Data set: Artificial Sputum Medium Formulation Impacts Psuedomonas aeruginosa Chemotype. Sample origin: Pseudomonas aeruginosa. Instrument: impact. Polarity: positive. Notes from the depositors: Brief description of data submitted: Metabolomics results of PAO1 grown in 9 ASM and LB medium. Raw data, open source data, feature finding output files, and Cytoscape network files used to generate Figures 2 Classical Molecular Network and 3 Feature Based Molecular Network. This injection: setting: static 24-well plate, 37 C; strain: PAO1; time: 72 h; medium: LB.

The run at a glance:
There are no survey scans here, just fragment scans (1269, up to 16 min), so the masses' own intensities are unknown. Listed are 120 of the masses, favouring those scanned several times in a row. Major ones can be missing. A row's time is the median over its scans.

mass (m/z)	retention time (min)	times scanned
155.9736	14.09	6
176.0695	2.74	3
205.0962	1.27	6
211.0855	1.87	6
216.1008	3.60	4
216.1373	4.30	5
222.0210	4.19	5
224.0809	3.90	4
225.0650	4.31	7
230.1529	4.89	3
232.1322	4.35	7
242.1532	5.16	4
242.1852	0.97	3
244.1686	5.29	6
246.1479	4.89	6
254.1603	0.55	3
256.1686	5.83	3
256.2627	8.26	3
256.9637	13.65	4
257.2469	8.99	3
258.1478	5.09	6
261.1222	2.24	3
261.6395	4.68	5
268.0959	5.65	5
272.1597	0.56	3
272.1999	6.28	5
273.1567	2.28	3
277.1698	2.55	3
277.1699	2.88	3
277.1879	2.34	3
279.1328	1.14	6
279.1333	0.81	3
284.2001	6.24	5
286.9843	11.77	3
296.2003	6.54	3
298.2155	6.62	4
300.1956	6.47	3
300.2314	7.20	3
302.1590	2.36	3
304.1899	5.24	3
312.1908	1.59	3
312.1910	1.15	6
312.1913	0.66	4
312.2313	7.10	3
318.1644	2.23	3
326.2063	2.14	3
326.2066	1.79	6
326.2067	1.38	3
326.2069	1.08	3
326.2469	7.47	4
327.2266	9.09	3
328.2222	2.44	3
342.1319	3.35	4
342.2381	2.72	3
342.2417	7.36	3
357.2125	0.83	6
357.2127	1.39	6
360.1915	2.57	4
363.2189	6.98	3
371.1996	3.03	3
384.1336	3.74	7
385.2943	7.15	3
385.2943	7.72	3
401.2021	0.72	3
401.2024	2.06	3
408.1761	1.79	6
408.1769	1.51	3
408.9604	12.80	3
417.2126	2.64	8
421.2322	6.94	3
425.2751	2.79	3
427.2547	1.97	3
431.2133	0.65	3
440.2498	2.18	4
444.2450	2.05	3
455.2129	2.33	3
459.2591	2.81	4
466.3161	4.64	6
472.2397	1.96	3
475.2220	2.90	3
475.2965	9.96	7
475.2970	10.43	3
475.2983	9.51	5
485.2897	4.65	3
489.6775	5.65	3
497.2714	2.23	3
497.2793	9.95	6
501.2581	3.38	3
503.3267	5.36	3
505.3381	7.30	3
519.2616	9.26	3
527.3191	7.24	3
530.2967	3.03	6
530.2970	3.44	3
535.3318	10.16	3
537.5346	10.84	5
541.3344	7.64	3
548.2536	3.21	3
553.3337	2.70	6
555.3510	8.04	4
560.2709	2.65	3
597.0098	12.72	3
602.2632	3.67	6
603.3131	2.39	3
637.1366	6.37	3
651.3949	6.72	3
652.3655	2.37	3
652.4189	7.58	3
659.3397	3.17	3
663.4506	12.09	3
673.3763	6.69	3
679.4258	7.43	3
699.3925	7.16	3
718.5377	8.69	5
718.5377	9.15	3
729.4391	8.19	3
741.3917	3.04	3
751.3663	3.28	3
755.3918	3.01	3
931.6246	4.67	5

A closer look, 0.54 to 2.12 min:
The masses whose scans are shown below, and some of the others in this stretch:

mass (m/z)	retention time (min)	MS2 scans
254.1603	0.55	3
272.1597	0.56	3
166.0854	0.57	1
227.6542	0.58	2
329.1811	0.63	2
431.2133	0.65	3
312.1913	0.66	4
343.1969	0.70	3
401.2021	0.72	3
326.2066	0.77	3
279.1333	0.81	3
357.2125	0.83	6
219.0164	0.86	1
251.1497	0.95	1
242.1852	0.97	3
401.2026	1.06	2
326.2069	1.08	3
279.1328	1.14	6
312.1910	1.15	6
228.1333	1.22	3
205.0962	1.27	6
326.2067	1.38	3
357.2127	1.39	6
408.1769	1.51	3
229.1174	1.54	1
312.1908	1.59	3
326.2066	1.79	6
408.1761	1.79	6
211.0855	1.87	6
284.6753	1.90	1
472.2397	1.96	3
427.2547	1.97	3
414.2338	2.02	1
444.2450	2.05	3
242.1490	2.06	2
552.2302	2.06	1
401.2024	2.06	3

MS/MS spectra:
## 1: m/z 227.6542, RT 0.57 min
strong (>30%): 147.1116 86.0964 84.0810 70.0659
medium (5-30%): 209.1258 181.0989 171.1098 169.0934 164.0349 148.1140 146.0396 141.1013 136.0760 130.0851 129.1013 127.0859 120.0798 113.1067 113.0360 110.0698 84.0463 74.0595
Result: No formula scored well. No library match.

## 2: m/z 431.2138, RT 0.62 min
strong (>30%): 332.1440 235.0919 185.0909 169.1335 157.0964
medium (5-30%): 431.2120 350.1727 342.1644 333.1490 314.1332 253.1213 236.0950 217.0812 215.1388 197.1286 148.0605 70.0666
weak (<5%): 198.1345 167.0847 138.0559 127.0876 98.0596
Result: Likely formula C18H30N4O8 ([M+H]+, ion C18H31N4O8+). Estimated probability 0.94. Likely class: Polypeptides.
Candidates for C18H30N4O8 [M+H]+, with the chance of each:
21% CC(C)C(N)C(=O)N1CCCC1C(=O)NC(CO)C(=O)NC(CCC(=O)O)C(=O)O (in silico)
79% something else
Peaks:
m/z 98.0596 C5H8NO+
m/z 148.0605 C5H10NO4+
m/z 157.0964 C7H13N2O2+
m/z 167.0847 C13H11+
m/z 169.1335 C9H17N2O+
m/z 185.0909 C8H13N2O3+
m/z 215.1388 C10H19N2O3+
m/z 217.0812 C8H13N2O5+
m/z 235.0919 C8H15N2O6+ loss of C10H16N2O2
m/z 314.1332 C13H20N3O6+ loss of C5H11NO2
m/z 332.1440 C13H22N3O7+ loss of C5H9NO
m/z 342.1644 C15H24N3O6+ loss of C3H7NO2
m/z 431.2120 C18H31N4O8+ precursor

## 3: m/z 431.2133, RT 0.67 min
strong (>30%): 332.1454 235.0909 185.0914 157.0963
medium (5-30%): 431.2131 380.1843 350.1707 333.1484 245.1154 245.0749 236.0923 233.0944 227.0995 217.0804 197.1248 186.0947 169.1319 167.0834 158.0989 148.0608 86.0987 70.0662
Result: Likely formula C18H30N4O8 ([M+H]+, ion C18H31N4O8+). Estimated probability 0.92. Likely class: Polypeptides.
Candidates for C18H30N4O8 [M+H]+, with the chance of each:
21% CC(C)C(N)C(=O)N1CCCC1C(=O)NC(CO)C(=O)NC(CCC(=O)O)C(=O)O (in silico)
79% something else
Peaks:
m/z 157.0963 C7H13N2O2+
m/z 169.1319 C9H17N2O+
m/z 185.0914 C8H13N2O3+
m/z 217.0804 C8H13N2O5+
m/z 235.0909 C8H15N2O6+ loss of C10H16N2O2
m/z 245.0749 C9H13N2O6+ loss of C9H18N2O2
m/z 245.1154 C15H17O3+
m/z 350.1707 C17H24N3O5+
m/z 431.2131 C18H31N4O8+ precursor

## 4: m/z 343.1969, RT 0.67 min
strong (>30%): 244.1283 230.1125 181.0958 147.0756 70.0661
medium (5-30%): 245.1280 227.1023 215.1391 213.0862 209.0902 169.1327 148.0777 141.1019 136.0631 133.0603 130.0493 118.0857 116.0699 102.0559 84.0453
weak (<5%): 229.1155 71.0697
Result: Likely formula C15H26N4O5 ([M+H]+, ion C15H27N4O5+). Estimated probability 0.91.
Candidates for C15H26N4O5 [M+H]+, with the chance of each:
48% Val-Pro-Gln, CC(C)C(N)C(=O)N1CCCC1C(=O)NC(CCC(N)=O)C(=O)O
52% something else
Peaks:
m/z 116.0699 C5H10NO2+
m/z 118.0857 C5H12NO2+
m/z 130.0493 C5H8NO3+
m/z 133.0603 C4H9N2O3+
m/z 141.1019 C7H13N2O+
m/z 147.0756 C5H11N2O3+ loss of C10H16N2O2
m/z 169.1327 C9H17N2O+ loss of C6H10N2O4
m/z 181.0958 C9H13N2O2+ loss of C6H14N2O3
m/z 209.0902 C10H13N2O3+ loss of C5H14N2O2
m/z 213.0862 C9H13N2O4+ loss of C6H14N2O
m/z 227.1023 C10H15N2O4+ loss of C5H12N2O
m/z 230.1125 C9H16N3O4+ loss of C6H11NO
m/z 244.1283 C10H18N3O4+ loss of C5H9NO
m/z 245.1280 C14H17N2O2+

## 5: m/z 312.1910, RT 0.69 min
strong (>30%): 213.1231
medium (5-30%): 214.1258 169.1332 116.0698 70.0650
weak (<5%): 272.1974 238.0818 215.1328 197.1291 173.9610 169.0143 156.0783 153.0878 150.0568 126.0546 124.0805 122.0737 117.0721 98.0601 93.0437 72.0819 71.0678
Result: [M+H]+ of C15H25N3O4: Val-pro-pro, CC(C)C(N)C(=O)N1CCCC1C(=O)N1CCCC1C(=O)O, or an isomer much like it. Estimated probability 0.95. Likely class: Polypeptides.
Peaks:
m/z 70.0650 C4H8N+
m/z 98.0601 C5H8NO+
m/z 116.0698 C5H10NO2+ loss of C10H16N2O2
m/z 126.0546 C6H8NO2+ loss of C9H18N2O2
m/z 169.1332 C9H17N2O+ loss of C6H9NO3
m/z 213.1231 C10H17N2O3+ loss of C5H9NO

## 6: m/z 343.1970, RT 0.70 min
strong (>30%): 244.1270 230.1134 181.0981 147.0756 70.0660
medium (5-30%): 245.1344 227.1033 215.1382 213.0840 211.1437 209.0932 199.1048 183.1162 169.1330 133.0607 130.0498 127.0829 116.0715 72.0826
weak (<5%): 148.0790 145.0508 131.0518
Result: Likely formula C15H26N4O5 ([M+H]+, ion C15H27N4O5+). Estimated probability 0.90.
Candidates for C15H26N4O5 [M+H]+, with the chance of each:
48% Val-Pro-Gln, CC(C)C(N)C(=O)N1CCCC1C(=O)NC(CCC(N)=O)C(=O)O
52% something else
Peaks:
m/z 130.0498 C5H8NO3+
m/z 133.0607 C4H9N2O3+
m/z 147.0756 C5H11N2O3+ loss of C10H16N2O2
m/z 169.1330 C9H17N2O+ loss of C6H10N2O4
m/z 209.0932 C13H11N3+•
m/z 211.1437 C11H19N2O2+ loss of C4H8N2O3
m/z 215.1382 C10H19N2O3+ loss of C5H8N2O2
m/z 227.1033 C13H13N3O+•
m/z 244.1270 C10H18N3O4+ loss of C5H9NO

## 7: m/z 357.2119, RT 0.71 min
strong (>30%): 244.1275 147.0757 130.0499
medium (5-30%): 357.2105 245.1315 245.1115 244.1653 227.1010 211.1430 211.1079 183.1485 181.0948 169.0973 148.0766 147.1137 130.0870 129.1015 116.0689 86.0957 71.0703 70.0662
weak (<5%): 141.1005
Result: [M+H]+ of C16H28N4O5; a weak lead is Ile-Pro-Gln, CCC(C)C(N)C(=O)N1CCCC1C(=O)NC(CCC(N)=O)C(=O)O or something close to it. Estimated probability 0.52.
Candidates for C16H28N4O5 [M+H]+, with the chance of each:
38% Ile-Pro-Gln, CCC(C)C(N)C(=O)N1CCCC1C(=O)NC(CCC(N)=O)C(=O)O
20% Leu-Pro-Gln, CC(C)CC(N)C(=O)N1CCCC1C(=O)NC(CCC(N)=O)C(=O)O
42% something else
Peaks:
m/z 86.0957 C5H12N+
m/z 129.1015 C6H13N2O+
m/z 130.0499 C5H8NO3+
m/z 141.1005 C7H13N2O+
m/z 147.0757 C5H11N2O3+
m/z 169.0973 C8H13N2O2+ loss of C8H16N2O3
m/z 183.1485 C10H19N2O+ loss of C6H10N2O4
m/z 211.1430 C11H19N2O2+ loss of C5H10N2O3
m/z 227.1010 C10H15N2O4+ loss of C6H14N2O
m/z 244.1275 C10H18N3O4+ loss of C6H11NO
m/z 245.1115 C10H17N2O5+ loss of C6H12N2
m/z 357.2105 C16H29N4O5+ precursor

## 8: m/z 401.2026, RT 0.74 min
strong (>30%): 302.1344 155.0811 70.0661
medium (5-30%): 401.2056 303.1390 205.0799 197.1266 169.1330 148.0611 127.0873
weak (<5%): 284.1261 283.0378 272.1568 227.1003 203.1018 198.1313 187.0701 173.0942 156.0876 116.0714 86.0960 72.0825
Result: Likely formula C17H28N4O7 ([M+H]+, ion C17H29N4O7+). Estimated probability 0.96. Likely class: Polypeptides.
Candidates for C17H28N4O7 [M+H]+, with the chance of each:
20% CC(C)C(N)C(=O)N1CCCC1C(=O)NCC(=O)NC(CCC(=O)O)C(=O)O (in silico)
80% something else
Peaks:
m/z 155.0811 C7H11N2O2+
m/z 169.1330 C9H17N2O+
m/z 197.1266 C10H17N2O2+
m/z 205.0799 C7H13N2O5+ loss of C10H16N2O2
m/z 401.2056 C17H29N4O7+ precursor

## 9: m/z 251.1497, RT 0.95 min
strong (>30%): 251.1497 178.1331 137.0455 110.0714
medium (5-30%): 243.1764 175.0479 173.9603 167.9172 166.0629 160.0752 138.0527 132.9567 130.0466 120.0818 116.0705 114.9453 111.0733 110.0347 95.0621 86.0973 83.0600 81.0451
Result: Best ion formula, uncertain: C12H19N4O2+. Estimated probability 0.57. Likely class: Carboxylic acids and derivatives.
Candidates, with the chance of each:
23% Histidinyl-Isoleucine, CCC(C)C(NC(=O)C(N)Cc1c[nH]cn1)C(=O)O as [M+H-H2O]+
8% Cyclo(histidyl-leucyl), CC(C)CC1NC(=O)C(Cc2cnc[nH]2)NC1=O as [M+H]+
69% something else
Peaks:
m/z 81.0451 C4H5N2+ loss of C8H14N2O2
m/z 83.0600 C4H7N2+ loss of C8H12N2O2
m/z 110.0347 C4H4N3O+ loss of C8H15NO
m/z 110.0714 C5H8N3+ loss of C7H11NO2
m/z 116.0705 C5H10NO2+ loss of C7H9N3
m/z 137.0455 C5H5N4O+ loss of C7H14O
m/z 160.0752 C10H10NO+ loss of C2H9N3O
m/z 178.1331 C10H16N3+ loss of C2H3NO2
m/z 251.1497 C12H19N4O2+ precursor

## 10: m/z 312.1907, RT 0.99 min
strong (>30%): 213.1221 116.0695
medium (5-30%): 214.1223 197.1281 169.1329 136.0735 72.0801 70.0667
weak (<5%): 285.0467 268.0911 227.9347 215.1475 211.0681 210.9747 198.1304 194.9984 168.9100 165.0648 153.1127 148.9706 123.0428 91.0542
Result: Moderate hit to Val-pro-pro, CC(C)C(N)C(=O)N1CCCC1C(=O)N1CCCC1C(=O)O; C15H25N3O4 as [M+H]+. The formula is firmer than the structure. (Polypeptides).
Peaks:
m/z 72.0801 C4H10N+
m/z 116.0695 C5H10NO2+ loss of C10H16N2O2
m/z 169.1329 C9H17N2O+ loss of C6H9NO3
m/z 197.1281 C10H17N2O2+ loss of C5H9NO2
m/z 213.1221 C10H17N2O3+ loss of C5H9NO

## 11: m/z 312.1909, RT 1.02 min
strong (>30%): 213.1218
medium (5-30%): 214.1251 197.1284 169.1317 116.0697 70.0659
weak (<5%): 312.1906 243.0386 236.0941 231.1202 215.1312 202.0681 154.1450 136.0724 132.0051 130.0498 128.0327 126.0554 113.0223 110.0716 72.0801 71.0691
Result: [M+H]+ of C15H25N3O4: Val-pro-pro, CC(C)C(N)C(=O)N1CCCC1C(=O)N1CCCC1C(=O)O, or an isomer much like it. Estimated probability 0.97. Likely class: Polypeptides.
Peaks:
m/z 110.0716 C5H8N3+
m/z 116.0697 C5H10NO2+ loss of C10H16N2O2
m/z 197.1284 C10H17N2O2+ loss of C5H9NO2
m/z 213.1218 C10H17N2O3+ loss of C5H9NO
m/z 312.1906 C15H26N3O4+ precursor

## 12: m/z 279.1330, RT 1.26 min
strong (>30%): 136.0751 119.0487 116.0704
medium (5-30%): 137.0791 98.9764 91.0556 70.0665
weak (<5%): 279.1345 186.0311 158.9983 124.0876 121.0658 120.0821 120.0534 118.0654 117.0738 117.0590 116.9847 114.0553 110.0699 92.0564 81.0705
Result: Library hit: tyrosyl-proline; C14H18N2O4; [M+H]+; NC(Cc1ccc(O)cc1)C(=O)N1CCCC1C(=O)O. Class: Carboxylic acids and derivatives.
Peaks:
m/z 114.0553 C5H8NO2+ loss of C9H11NO2
m/z 116.0704 C5H10NO2+ loss of C9H9NO2
m/z 118.0654 C8H8N+ loss of C6H11NO4
m/z 119.0487 C8H7O+ loss of C6H12N2O3
m/z 136.0751 C8H10NO+ tyrosine immonium
m/z 279.1345 C14H19N2O4+ precursor

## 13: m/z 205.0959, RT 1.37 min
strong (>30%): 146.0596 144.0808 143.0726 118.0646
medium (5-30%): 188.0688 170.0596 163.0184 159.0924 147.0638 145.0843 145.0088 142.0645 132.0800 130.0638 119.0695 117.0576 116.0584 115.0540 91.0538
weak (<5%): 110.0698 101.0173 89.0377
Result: [M+H]+ of Tryptophan (C11H12N2O2); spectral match. NC(Cc1c[nH]c2ccccc12)C(=O)O. (Indoles and derivatives).
Peaks:
m/z 91.0538 C7H7+ loss of C4H6N2O2
m/z 115.0540 C9H7+ loss of C2H6N2O2
m/z 117.0576 C8H7N+•
m/z 118.0646 C8H8N+ loss of C3H5NO2
m/z 130.0638 C9H8N+ indolylmethyl (quinolinium)
m/z 132.0800 C9H10N+ loss of C2H3NO2
m/z 142.0645 C10H8N+ loss of CH5NO2
m/z 143.0726 C10H9N+•
m/z 144.0808 C10H10N+ loss of CH3NO2
m/z 146.0596 C9H8NO+ loss of C2H5NO
m/z 170.0596 C11H8NO+ loss of H2O + NH3
m/z 188.0688 C11H10NO2+ loss of NH3

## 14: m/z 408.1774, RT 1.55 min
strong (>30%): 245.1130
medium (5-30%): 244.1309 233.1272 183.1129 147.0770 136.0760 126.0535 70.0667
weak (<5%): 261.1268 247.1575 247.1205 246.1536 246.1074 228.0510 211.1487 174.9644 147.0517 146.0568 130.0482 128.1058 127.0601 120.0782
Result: Level 4: C17H22FN7O4 | [M+H]+.
Peaks:
m/z 126.0535 C6H8NO2+
m/z 136.0760 C5H11FNO2+
m/z 183.1129 C6H16FN2O3+
m/z 233.1272 C13H17N2O2+ loss of C4H6FN5O2
m/z 245.1130 C11H13N6O+ loss of C6H10FNO3
m/z 246.1074 C10H12N7O+ loss of C7H11FO3

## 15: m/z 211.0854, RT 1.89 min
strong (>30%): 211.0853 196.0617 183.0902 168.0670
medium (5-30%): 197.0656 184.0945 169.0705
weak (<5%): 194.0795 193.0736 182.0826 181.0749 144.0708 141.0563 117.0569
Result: Neutral formula C13H10N2O ([M+H]+); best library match Pyocyanin, SMILES Cn1c2cccc(=O)c-2nc2ccccc21. Class: Organoheterocyclic compounds / Diazanaphthalenes.
Peaks:
m/z 168.0670 C11H8N2+•
m/z 181.0749 C12H9N2+ loss of CH2O
m/z 183.0902 C12H11N2+ loss of CO
m/z 196.0617 C12H8N2O+•
m/z 211.0853 C13H11N2O+ precursor

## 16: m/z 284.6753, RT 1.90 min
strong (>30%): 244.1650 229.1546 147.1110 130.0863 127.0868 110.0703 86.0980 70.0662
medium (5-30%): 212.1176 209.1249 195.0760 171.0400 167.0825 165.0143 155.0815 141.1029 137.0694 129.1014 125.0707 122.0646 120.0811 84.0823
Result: No formula scored well. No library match.

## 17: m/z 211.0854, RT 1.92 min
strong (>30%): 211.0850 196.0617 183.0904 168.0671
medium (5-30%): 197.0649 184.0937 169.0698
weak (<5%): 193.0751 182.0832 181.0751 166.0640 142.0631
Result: Pyocyanin, C13H10N2O, [M+H]+, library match (level 2). SMILES Cn1c2cccc(=O)c-2nc2ccccc21. (Organoheterocyclic compounds > Diazanaphthalenes).
Peaks:
m/z 168.0671 C11H8N2+•
m/z 181.0751 C12H9N2+ loss of CH2O
m/z 183.0904 C12H11N2+ loss of CO
m/z 193.0751 C13H9N2+ loss of H2O
m/z 196.0617 C12H8N2O+•
m/z 211.0850 C13H11N2O+ precursor

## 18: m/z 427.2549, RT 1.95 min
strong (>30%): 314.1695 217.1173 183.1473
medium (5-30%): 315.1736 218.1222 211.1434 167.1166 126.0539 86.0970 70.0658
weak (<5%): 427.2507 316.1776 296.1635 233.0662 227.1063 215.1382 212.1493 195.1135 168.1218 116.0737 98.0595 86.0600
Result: Likely formula C20H34N4O6 ([M+H]+, ion C20H35N4O6+). Estimated probability 0.96. Likely class: Polypeptides.
Candidates for C20H34N4O6 [M+H]+, with the chance of each:
12% CC(C)CC(N)C(=O)N1CCCC1C(=O)N1CCCC1C(=O)NC(C(=O)O)C(C)O (in silico)
8% CCC(C)C(N)C(=O)N1CCCC1C(=O)N1CCCC1C(=O)NC(C(=O)O)C(C)O (in silico)
80% something else
Peaks:
m/z 98.0595 C5H8NO+
m/z 126.0539 C6H8NO2+
m/z 167.1166 C9H15N2O+
m/z 183.1473 C10H19N2O+
m/z 211.1434 C11H19N2O2+
m/z 217.1173 C9H17N2O4+
m/z 314.1695 C14H24N3O5+ loss of C6H11NO
m/z 427.2507 C20H35N4O6+ precursor

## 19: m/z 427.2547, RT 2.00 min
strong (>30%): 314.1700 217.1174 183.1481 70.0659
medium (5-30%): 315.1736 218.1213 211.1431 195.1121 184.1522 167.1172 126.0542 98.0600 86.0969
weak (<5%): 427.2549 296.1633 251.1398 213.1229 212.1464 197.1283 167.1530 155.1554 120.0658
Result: Likely formula C20H34N4O6 ([M+H]+, ion C20H35N4O6+). Estimated probability 0.97. Likely class: Polypeptides.
Candidates for C20H34N4O6 [M+H]+, with the chance of each:
12% CC(C)CC(N)C(=O)N1CCCC1C(=O)N1CCCC1C(=O)NC(C(=O)O)C(C)O (in silico)
8% CCC(C)C(N)C(=O)N1CCCC1C(=O)N1CCCC1C(=O)NC(C(=O)O)C(C)O (in silico)
80% something else
Peaks:
m/z 86.0969 C5H12N+
m/z 98.0600 C5H8NO+
m/z 126.0542 C6H8NO2+
m/z 167.1172 C9H15N2O+
m/z 183.1481 C10H19N2O+
m/z 195.1121 C10H15N2O2+
m/z 211.1431 C11H19N2O2+
m/z 217.1174 C9H17N2O4+
m/z 314.1700 C14H24N3O5+ loss of C6H11NO
m/z 427.2549 C20H35N4O6+ precursor

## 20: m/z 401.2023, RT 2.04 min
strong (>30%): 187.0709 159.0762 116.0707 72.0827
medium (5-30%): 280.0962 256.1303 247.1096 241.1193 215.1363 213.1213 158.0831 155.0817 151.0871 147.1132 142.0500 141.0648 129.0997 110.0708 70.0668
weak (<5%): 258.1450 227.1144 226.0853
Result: Likely formula C17H28N4O7 ([M+H]+, ion C17H29N4O7+). Estimated probability 0.78.
Peaks:
m/z 110.0708 C5H8N3+
m/z 116.0707 C5H10NO2+
m/z 141.0648 C6H9N2O2+
m/z 142.0500 C6H8NO3+
m/z 159.0762 C6H11N2O3+
m/z 187.0709 C7H11N2O4+
m/z 213.1213 C10H17N2O3+ loss of C7H12N2O4
m/z 226.0853 C14H12NO2+
m/z 241.1193 C14H15N3O+•

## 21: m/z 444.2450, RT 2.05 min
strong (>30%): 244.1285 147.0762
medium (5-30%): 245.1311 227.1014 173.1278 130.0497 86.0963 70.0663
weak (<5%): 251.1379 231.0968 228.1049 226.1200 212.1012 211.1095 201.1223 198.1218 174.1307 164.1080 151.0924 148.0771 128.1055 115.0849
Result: Likely formula C19H33N5O7 ([M+H]+, ion C19H34N5O7+). Estimated probability 0.99.
Candidates for C19H33N5O7 [M+H]+, with the chance of each:
13% CCC(C)C(NC(=O)C(N)CO)C(=O)N1CCCC1C(=O)NC(CCC(N)=O)C(=O)O (in silico)
6% CC(C)CC(NC(=O)C(N)CO)C(=O)N1CCCC1C(=O)NC(CCC(N)=O)C(=O)O (in silico)
81% something else
Peaks:
m/z 86.0963 C5H12N+
m/z 130.0497 C5H8NO3+
m/z 147.0762 C5H11N2O3+
m/z 173.1278 C8H17N2O2+
m/z 227.1014 C10H15N2O4+
m/z 244.1285 C10H18N3O4+

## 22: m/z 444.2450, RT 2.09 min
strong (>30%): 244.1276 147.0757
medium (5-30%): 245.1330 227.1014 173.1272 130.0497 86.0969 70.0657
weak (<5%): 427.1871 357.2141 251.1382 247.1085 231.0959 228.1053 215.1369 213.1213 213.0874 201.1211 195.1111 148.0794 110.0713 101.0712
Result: Likely formula C19H33N5O7 ([M+H]+, ion C19H34N5O7+). Estimated probability 0.98.
Candidates for C19H33N5O7 [M+H]+, with the chance of each:
13% CCC(C)C(NC(=O)C(N)CO)C(=O)N1CCCC1C(=O)NC(CCC(N)=O)C(=O)O (in silico)
6% CC(C)CC(NC(=O)C(N)CO)C(=O)N1CCCC1C(=O)NC(CCC(N)=O)C(=O)O (in silico)
81% something else
Peaks:
m/z 70.0657 C4H8N+
m/z 86.0969 C5H12N+
m/z 130.0497 C5H8NO3+
m/z 147.0757 C5H11N2O3+
m/z 173.1272 C8H17N2O2+
m/z 227.1014 C10H15N2O4+
m/z 244.1276 C10H18N3O4+
m/z 251.1382 C13H19N2O3+ loss of C6H15N3O4

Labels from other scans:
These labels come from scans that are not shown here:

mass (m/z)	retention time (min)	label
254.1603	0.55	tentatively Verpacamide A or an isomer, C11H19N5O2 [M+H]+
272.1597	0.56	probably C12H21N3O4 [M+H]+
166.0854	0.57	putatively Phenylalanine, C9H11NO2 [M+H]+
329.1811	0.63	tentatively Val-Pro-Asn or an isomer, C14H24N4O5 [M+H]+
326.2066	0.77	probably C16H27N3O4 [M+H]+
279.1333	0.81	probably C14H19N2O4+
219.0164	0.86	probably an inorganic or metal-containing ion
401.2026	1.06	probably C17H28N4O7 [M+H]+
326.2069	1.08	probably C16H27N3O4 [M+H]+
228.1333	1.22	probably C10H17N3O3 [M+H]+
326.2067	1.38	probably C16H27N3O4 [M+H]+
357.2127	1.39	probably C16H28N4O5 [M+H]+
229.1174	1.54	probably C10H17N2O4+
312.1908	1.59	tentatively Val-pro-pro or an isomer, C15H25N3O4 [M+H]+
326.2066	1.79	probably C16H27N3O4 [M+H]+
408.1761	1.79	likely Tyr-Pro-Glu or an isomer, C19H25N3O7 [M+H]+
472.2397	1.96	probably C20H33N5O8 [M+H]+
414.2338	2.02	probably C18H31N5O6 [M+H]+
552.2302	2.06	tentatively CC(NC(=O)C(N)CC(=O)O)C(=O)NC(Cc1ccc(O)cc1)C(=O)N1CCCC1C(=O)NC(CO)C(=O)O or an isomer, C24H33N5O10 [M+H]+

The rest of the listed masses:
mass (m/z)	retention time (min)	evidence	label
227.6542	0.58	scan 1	no label
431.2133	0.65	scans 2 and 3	probably C18H30N4O8 [M+H]+
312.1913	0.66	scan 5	Val-pro-pro or an isomer, C15H25N3O4 [M+H]+
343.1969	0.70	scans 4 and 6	probably C15H26N4O5 [M+H]+
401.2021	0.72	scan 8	probably C17H28N4O7 [M+H]+
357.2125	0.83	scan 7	tentatively Ile-Pro-Gln or an isomer, C16H28N4O5 [M+H]+
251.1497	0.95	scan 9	tentatively C12H19N4O2+
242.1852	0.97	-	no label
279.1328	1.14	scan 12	putatively tyrosyl-proline, C14H18N2O4 [M+H]+
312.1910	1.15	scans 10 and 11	Val-pro-pro or an isomer, C15H25N3O4 [M+H]+
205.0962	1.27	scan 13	putatively Tryptophan, C11H12N2O2 [M+H]+
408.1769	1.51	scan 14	probably C17H22FN7O4 [M+H]+
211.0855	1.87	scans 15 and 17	putatively Pyocyanin, C13H10N2O [M+H]+
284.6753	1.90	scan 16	no label
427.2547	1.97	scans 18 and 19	probably C20H34N4O6 [M+H]+
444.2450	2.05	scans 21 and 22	probably C19H33N5O7 [M+H]+
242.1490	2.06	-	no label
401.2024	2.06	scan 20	probably C17H28N4O7 [M+H]+